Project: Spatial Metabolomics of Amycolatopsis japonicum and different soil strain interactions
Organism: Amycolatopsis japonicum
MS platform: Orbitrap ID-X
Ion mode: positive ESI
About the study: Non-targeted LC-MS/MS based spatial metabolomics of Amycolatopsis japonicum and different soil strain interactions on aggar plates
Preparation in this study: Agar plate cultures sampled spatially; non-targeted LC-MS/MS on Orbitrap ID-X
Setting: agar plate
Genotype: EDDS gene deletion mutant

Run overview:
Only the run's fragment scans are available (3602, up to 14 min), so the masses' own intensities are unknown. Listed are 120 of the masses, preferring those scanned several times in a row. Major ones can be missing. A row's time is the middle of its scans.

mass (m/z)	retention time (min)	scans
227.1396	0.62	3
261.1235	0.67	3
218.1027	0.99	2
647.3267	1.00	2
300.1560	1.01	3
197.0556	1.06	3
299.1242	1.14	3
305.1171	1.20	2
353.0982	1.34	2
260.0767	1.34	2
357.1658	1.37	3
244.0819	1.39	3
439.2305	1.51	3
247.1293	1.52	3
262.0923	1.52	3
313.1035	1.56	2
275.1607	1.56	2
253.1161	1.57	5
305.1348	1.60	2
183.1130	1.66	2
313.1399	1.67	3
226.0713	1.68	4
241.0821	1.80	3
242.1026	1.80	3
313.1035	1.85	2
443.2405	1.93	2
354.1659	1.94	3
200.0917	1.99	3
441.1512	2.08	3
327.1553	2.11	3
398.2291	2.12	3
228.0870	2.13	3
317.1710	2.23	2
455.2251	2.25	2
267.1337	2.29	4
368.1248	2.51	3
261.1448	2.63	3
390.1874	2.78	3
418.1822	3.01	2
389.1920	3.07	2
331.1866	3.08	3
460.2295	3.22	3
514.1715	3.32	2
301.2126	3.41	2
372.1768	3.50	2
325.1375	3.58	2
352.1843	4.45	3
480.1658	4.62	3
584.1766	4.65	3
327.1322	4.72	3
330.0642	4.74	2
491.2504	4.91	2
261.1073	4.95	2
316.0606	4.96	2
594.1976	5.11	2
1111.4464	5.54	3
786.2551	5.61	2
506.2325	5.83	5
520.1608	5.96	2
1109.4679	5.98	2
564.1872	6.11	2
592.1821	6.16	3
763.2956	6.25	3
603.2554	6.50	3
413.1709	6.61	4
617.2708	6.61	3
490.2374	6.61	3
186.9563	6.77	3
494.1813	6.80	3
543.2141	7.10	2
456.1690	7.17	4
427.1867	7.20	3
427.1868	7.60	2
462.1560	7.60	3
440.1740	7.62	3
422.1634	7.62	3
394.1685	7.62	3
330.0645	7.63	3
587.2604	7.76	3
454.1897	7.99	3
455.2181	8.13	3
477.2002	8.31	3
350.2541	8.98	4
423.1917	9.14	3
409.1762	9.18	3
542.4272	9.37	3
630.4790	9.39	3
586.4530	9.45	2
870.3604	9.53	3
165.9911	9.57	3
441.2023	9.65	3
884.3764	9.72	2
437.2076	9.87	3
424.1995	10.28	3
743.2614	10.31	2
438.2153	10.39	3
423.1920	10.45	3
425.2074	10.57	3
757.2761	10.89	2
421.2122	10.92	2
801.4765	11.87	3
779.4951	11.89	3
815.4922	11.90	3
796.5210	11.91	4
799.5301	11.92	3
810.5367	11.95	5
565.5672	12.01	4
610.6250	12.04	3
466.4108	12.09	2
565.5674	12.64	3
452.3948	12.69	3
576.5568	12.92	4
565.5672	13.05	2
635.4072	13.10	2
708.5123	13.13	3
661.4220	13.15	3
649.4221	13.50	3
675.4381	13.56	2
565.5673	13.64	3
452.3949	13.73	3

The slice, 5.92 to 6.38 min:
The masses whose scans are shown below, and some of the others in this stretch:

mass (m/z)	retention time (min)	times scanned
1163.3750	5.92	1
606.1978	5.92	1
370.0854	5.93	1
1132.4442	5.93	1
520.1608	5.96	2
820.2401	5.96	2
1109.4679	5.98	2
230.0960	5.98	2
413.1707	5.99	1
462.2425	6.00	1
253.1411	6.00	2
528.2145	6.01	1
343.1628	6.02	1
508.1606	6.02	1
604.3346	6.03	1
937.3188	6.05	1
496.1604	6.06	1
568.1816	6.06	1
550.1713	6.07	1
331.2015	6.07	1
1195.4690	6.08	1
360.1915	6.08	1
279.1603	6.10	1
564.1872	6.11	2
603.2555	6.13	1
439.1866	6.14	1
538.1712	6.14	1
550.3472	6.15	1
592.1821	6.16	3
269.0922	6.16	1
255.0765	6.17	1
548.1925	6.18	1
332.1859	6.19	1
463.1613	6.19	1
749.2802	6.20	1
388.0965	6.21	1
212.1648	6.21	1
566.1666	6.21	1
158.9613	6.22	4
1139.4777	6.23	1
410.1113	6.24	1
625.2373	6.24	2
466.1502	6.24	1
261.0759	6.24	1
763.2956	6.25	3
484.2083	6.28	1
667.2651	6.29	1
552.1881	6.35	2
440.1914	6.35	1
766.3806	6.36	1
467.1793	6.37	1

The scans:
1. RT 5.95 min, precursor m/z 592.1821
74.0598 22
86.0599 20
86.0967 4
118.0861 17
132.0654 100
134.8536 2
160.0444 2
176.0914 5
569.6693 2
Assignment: Ranked ion formulas (unconfirmed): C31H30NO11+ 0.73. Assuming C31H30NO11+: fragment formulas: 132.0654 C5H10NO3+, 118.0861 C5H12NO2+, 86.0599 C4H8NO+, 74.0598 C3H8NO+.

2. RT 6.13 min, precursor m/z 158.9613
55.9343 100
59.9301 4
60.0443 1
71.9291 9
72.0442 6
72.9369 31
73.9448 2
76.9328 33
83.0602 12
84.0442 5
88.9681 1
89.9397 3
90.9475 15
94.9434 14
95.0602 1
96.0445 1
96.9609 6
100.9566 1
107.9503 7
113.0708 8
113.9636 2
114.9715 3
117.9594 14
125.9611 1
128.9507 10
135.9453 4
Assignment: Reads as salt cluster ion.

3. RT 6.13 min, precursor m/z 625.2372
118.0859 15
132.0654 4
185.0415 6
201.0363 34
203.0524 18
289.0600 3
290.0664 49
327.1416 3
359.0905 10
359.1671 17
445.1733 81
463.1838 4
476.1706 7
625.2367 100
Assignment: C30H38N2NaO11+; most likely C30H38N2O11 as [M+Na]+. No structure assigned. Another ion of the same compound would help confirm this.

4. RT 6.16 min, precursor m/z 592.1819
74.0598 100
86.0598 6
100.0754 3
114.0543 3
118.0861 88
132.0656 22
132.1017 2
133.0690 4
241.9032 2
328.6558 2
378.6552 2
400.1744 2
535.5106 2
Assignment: Ranked ion formulas (unconfirmed): C31H30NO11+ 0.73. Assuming C31H30NO11+: fragment formulas: 132.0656 C5H10NO3+, 118.0861 C5H12NO2+, 86.0598 C4H8NO+, 74.0598 C3H8NO+.

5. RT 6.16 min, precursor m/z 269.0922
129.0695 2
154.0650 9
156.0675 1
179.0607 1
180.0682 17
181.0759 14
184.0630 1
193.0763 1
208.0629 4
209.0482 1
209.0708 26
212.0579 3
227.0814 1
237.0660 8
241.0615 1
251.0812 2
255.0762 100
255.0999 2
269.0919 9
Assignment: C15H13N2O3+; most likely C15H12N2O3 as [M+H]+. No structure assigned.
Chance of each structure for C15H12N2O3 [M+H]+:
- methyl 6-(hydroxymethyl)phenazine-1-carboxylate, COC(=O)c1cccc2nc3c(CO)cccc3nc12 (0.31)
- methyl 2-(2-hydroxyphenyl)-1H-benzimidazole-4-carboxylate, COC(=O)c1cccc2[nH]c(-c3ccccc3O)nc12 (0.04)
- COC(=O)c1cccc2c1NC(=O)c1ccccc1N2 (0.03)
- not listed (0.62)

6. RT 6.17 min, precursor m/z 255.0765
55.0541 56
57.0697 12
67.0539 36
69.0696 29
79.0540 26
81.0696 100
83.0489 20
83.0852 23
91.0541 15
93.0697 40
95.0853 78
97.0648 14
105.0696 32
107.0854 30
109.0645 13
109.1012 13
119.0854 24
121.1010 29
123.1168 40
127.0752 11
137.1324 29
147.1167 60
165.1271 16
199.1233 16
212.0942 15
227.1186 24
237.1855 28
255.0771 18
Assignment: Ion formula probably C14H11N2O3+. This spectrum alone may not be enough to confirm it.

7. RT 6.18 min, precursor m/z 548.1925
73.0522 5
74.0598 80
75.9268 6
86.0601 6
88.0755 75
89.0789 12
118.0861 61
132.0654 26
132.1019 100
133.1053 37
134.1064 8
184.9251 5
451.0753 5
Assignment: Ranked ion formulas (unconfirmed): C30H30NO9+ 0.66. Assuming C30H30NO9+: fragments: 132.1019 C6H14NO2+, 132.0654 C5H10NO3+, 118.0861 C5H12NO2+, 88.0755 C4H10NO+, 86.0601 C4H8NO+, 74.0598 C3H8NO+.

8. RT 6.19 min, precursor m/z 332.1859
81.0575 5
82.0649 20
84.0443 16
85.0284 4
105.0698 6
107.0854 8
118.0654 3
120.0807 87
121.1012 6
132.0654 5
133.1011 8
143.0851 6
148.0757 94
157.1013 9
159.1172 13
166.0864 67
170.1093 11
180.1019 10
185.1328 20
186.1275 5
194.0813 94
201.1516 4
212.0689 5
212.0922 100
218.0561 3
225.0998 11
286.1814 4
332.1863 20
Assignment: Peaks explained: 212.0922 C10H14NO4+, 194.0813 C10H12NO3+, 185.1328 C14H17+, 166.0864 C9H12NO2+, 148.0757 C9H10NO+, 120.0807 C8H10N+. Ion formula C19H26NO4+; adduct and structure open. Likely class: Carboxylic acids and derivatives.

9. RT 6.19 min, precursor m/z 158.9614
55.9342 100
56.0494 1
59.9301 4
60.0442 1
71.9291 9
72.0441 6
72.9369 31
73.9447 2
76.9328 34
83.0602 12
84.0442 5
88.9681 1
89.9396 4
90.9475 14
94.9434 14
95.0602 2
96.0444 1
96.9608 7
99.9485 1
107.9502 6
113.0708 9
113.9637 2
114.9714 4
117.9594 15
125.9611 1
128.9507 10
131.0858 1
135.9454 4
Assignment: Reads as salt cluster ion.

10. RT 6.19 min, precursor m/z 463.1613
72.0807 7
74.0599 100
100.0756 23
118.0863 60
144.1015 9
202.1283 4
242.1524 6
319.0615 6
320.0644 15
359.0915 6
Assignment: Fragments with one fitting formula: 144.1015 C7H14NO2+, 118.0863 C5H12NO2+, 100.0756 C5H10NO+, 74.0599 C3H8NO+, 72.0807 C4H10N+.

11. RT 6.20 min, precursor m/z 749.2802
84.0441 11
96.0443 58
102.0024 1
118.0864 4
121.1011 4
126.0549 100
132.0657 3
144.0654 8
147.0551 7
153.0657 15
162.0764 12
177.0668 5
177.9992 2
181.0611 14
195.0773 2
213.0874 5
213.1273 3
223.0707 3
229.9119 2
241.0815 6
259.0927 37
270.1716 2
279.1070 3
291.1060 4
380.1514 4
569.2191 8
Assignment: Fragments with one fitting formula: 162.0764 C6H12NO4+, 153.0657 C7H9N2O2+, 126.0549 C6H8NO2+, 96.0443 C5H6NO+, 84.0441 C4H6NO+.

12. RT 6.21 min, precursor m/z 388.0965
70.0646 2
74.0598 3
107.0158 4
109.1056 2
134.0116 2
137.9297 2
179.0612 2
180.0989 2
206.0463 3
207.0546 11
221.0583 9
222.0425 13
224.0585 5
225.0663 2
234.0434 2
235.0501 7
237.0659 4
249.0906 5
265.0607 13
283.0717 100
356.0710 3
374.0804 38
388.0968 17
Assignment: Ranked ion formulas (unconfirmed): C18H18N3O5S+ 0.89. Top candidate: [M+H]+ of C18H17N3O5S. Assuming C18H18N3O5S+: assigned ions: 374.0804 C17H16N3O5S+, 283.0717 C15H11N2O4+.

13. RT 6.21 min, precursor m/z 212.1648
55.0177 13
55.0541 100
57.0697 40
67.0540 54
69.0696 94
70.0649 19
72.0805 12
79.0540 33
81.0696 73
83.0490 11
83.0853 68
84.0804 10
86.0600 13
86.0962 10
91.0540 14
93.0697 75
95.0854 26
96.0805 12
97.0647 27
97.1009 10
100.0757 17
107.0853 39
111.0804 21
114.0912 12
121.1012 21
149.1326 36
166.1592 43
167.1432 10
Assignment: Assigned product ions: 69.0696 C5H9+, 55.0541 C4H7+. Ion formula C12H22NO2+; adduct and structure open.
Chance of each structure:
- 12-amino-12-oxododecanoic acid, NC(=O)CCCCCCCCCCC(=O)O as [M+H-H2O]+ (in silico) (0.06)
- azacyclotridecane-2,13-dione, O=C1CCCCCCCCCCC(=O)N1 as [M+H]+ (0.06)
- not listed (0.88)

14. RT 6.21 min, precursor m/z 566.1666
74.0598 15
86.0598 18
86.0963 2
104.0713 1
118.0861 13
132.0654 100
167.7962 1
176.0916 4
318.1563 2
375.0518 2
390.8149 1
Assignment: Ranked ion formulas (unconfirmed): C29H28NO11+ 0.81. Assuming C29H28NO11+: assigned product ions: 176.0916 C7H14NO4+, 132.0654 C5H10NO3+, 118.0861 C5H12NO2+, 86.0598 C4H8NO+, 74.0598 C3H8NO+.

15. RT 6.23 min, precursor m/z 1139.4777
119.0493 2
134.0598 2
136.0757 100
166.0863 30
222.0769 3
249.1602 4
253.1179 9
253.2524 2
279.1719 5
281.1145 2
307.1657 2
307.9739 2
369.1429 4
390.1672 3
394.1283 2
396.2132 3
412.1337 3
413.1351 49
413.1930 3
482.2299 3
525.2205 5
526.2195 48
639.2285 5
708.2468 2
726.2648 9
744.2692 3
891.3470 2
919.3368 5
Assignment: Fragments with one fitting formula: 166.0863 C9H12NO2+, 136.0757 C8H10NO+. Commonly read as 136.0757 (tyrosine immonium), though other structures fit.

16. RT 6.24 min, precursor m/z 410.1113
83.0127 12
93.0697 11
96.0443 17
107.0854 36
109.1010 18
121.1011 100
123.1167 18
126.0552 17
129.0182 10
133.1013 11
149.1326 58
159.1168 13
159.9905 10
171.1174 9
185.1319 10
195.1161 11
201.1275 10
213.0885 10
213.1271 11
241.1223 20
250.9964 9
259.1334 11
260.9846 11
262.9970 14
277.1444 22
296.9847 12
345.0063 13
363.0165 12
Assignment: Ranked ion formulas (unconfirmed): C18H21ClN3O6+ 0.37. Fragments with one fitting formula: 149.1326 C11H17+, 123.1167 C9H15+, 121.1011 C9H13+, 109.1010 C8H13+, 107.0854 C8H11+.

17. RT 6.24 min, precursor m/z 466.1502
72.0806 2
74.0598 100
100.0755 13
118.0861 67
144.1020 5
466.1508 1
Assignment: Ranked ion formulas (unconfirmed): C25H24NO8+ 0.88. Fragments with one fitting formula: 144.1020 C7H14NO2+, 118.0861 C5H12NO2+, 100.0755 C5H10NO+, 74.0598 C3H8NO+.

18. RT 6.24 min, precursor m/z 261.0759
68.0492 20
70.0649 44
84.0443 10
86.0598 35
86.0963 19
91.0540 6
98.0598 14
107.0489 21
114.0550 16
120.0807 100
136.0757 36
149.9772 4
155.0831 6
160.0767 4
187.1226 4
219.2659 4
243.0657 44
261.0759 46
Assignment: Neutral losses: H2O to 243.0657. Fragments with one fitting formula: 107.0489 C7H7O+, 86.0963 C5H12N+, 86.0598 C4H8NO+, 70.0649 C4H8N+, 68.0492 C4H6N+. Commonly read as 86.0963 (leucine or isoleucine immonium), 70.0649 (proline immonium), though other structures fit.

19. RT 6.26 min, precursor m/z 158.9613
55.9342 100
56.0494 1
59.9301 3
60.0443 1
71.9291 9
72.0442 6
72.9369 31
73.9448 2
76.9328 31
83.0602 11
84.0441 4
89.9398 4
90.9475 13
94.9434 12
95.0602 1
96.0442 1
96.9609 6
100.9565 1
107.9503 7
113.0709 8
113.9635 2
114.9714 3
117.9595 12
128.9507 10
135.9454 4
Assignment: Reads as inorganic or metal-containing ion.

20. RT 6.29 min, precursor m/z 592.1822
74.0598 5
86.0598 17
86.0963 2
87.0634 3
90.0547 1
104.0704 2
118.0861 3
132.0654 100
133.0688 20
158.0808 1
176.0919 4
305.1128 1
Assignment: Ranked ion formulas (unconfirmed): C31H30NO11+ 0.68. Assuming C31H30NO11+: fragments: 132.0654 C5H10NO3+, 86.0598 C4H8NO+, 74.0598 C3H8NO+.

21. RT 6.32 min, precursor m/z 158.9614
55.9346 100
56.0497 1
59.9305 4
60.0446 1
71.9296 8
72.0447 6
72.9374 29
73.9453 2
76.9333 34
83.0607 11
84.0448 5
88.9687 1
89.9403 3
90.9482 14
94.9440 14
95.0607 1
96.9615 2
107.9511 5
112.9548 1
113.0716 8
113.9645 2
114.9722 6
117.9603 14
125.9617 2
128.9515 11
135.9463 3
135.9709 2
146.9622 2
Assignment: Reads as salt cluster ion.

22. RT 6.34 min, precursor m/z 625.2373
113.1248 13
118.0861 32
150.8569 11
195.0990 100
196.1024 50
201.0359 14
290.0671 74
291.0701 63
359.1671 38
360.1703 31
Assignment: C30H38N2NaO11+; most likely C30H38N2O11 as [M+Na]+. No structure assigned. Another ion of the same compound would help confirm this.

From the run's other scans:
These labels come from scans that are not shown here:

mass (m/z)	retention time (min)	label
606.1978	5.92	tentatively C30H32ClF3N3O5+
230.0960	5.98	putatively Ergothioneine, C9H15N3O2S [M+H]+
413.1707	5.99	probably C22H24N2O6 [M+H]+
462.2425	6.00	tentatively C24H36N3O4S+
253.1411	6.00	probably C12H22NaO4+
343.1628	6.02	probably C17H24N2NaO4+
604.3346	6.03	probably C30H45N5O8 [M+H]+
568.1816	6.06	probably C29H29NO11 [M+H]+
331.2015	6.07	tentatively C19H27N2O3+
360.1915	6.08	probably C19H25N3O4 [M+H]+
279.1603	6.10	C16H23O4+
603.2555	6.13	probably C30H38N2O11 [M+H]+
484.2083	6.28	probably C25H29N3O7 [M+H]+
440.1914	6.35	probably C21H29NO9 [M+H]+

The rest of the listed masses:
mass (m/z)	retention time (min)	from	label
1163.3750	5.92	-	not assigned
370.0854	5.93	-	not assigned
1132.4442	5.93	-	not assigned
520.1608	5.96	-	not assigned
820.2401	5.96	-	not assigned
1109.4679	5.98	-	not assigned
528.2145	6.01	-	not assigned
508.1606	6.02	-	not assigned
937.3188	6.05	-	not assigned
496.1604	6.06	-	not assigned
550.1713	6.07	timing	probably [M+H-H2O]+ of the molecule that gives 568.1816 (C29H29NO11)
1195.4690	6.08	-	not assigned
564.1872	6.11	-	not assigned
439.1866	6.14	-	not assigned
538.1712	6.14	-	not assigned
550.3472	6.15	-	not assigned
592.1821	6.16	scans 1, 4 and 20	not assigned
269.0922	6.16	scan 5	probably C15H12N2O3 [M+H]+
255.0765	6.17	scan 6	tentatively C14H11N2O3+
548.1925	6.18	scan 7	not assigned
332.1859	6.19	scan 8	C19H26NO4+
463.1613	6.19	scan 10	not assigned
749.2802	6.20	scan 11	not assigned
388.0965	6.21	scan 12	not assigned
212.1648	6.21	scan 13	C12H22NO2+
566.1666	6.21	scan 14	not assigned
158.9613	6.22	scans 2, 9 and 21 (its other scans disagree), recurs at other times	probably a salt cluster ion (perhaps background, or a peak's tail)
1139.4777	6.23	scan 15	not assigned
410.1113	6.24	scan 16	not assigned
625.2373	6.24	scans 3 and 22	probably C30H38N2O11 [M+Na]+
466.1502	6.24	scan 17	not assigned
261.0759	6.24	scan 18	not assigned
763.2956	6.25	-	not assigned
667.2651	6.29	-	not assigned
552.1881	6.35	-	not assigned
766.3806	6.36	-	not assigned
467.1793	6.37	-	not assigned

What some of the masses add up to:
- At 6.06 min, 2 masses probably come from one molecule, C29H29NO11: 568.1816 [M+H]+ and 550.1713 [M+H-H2O]+.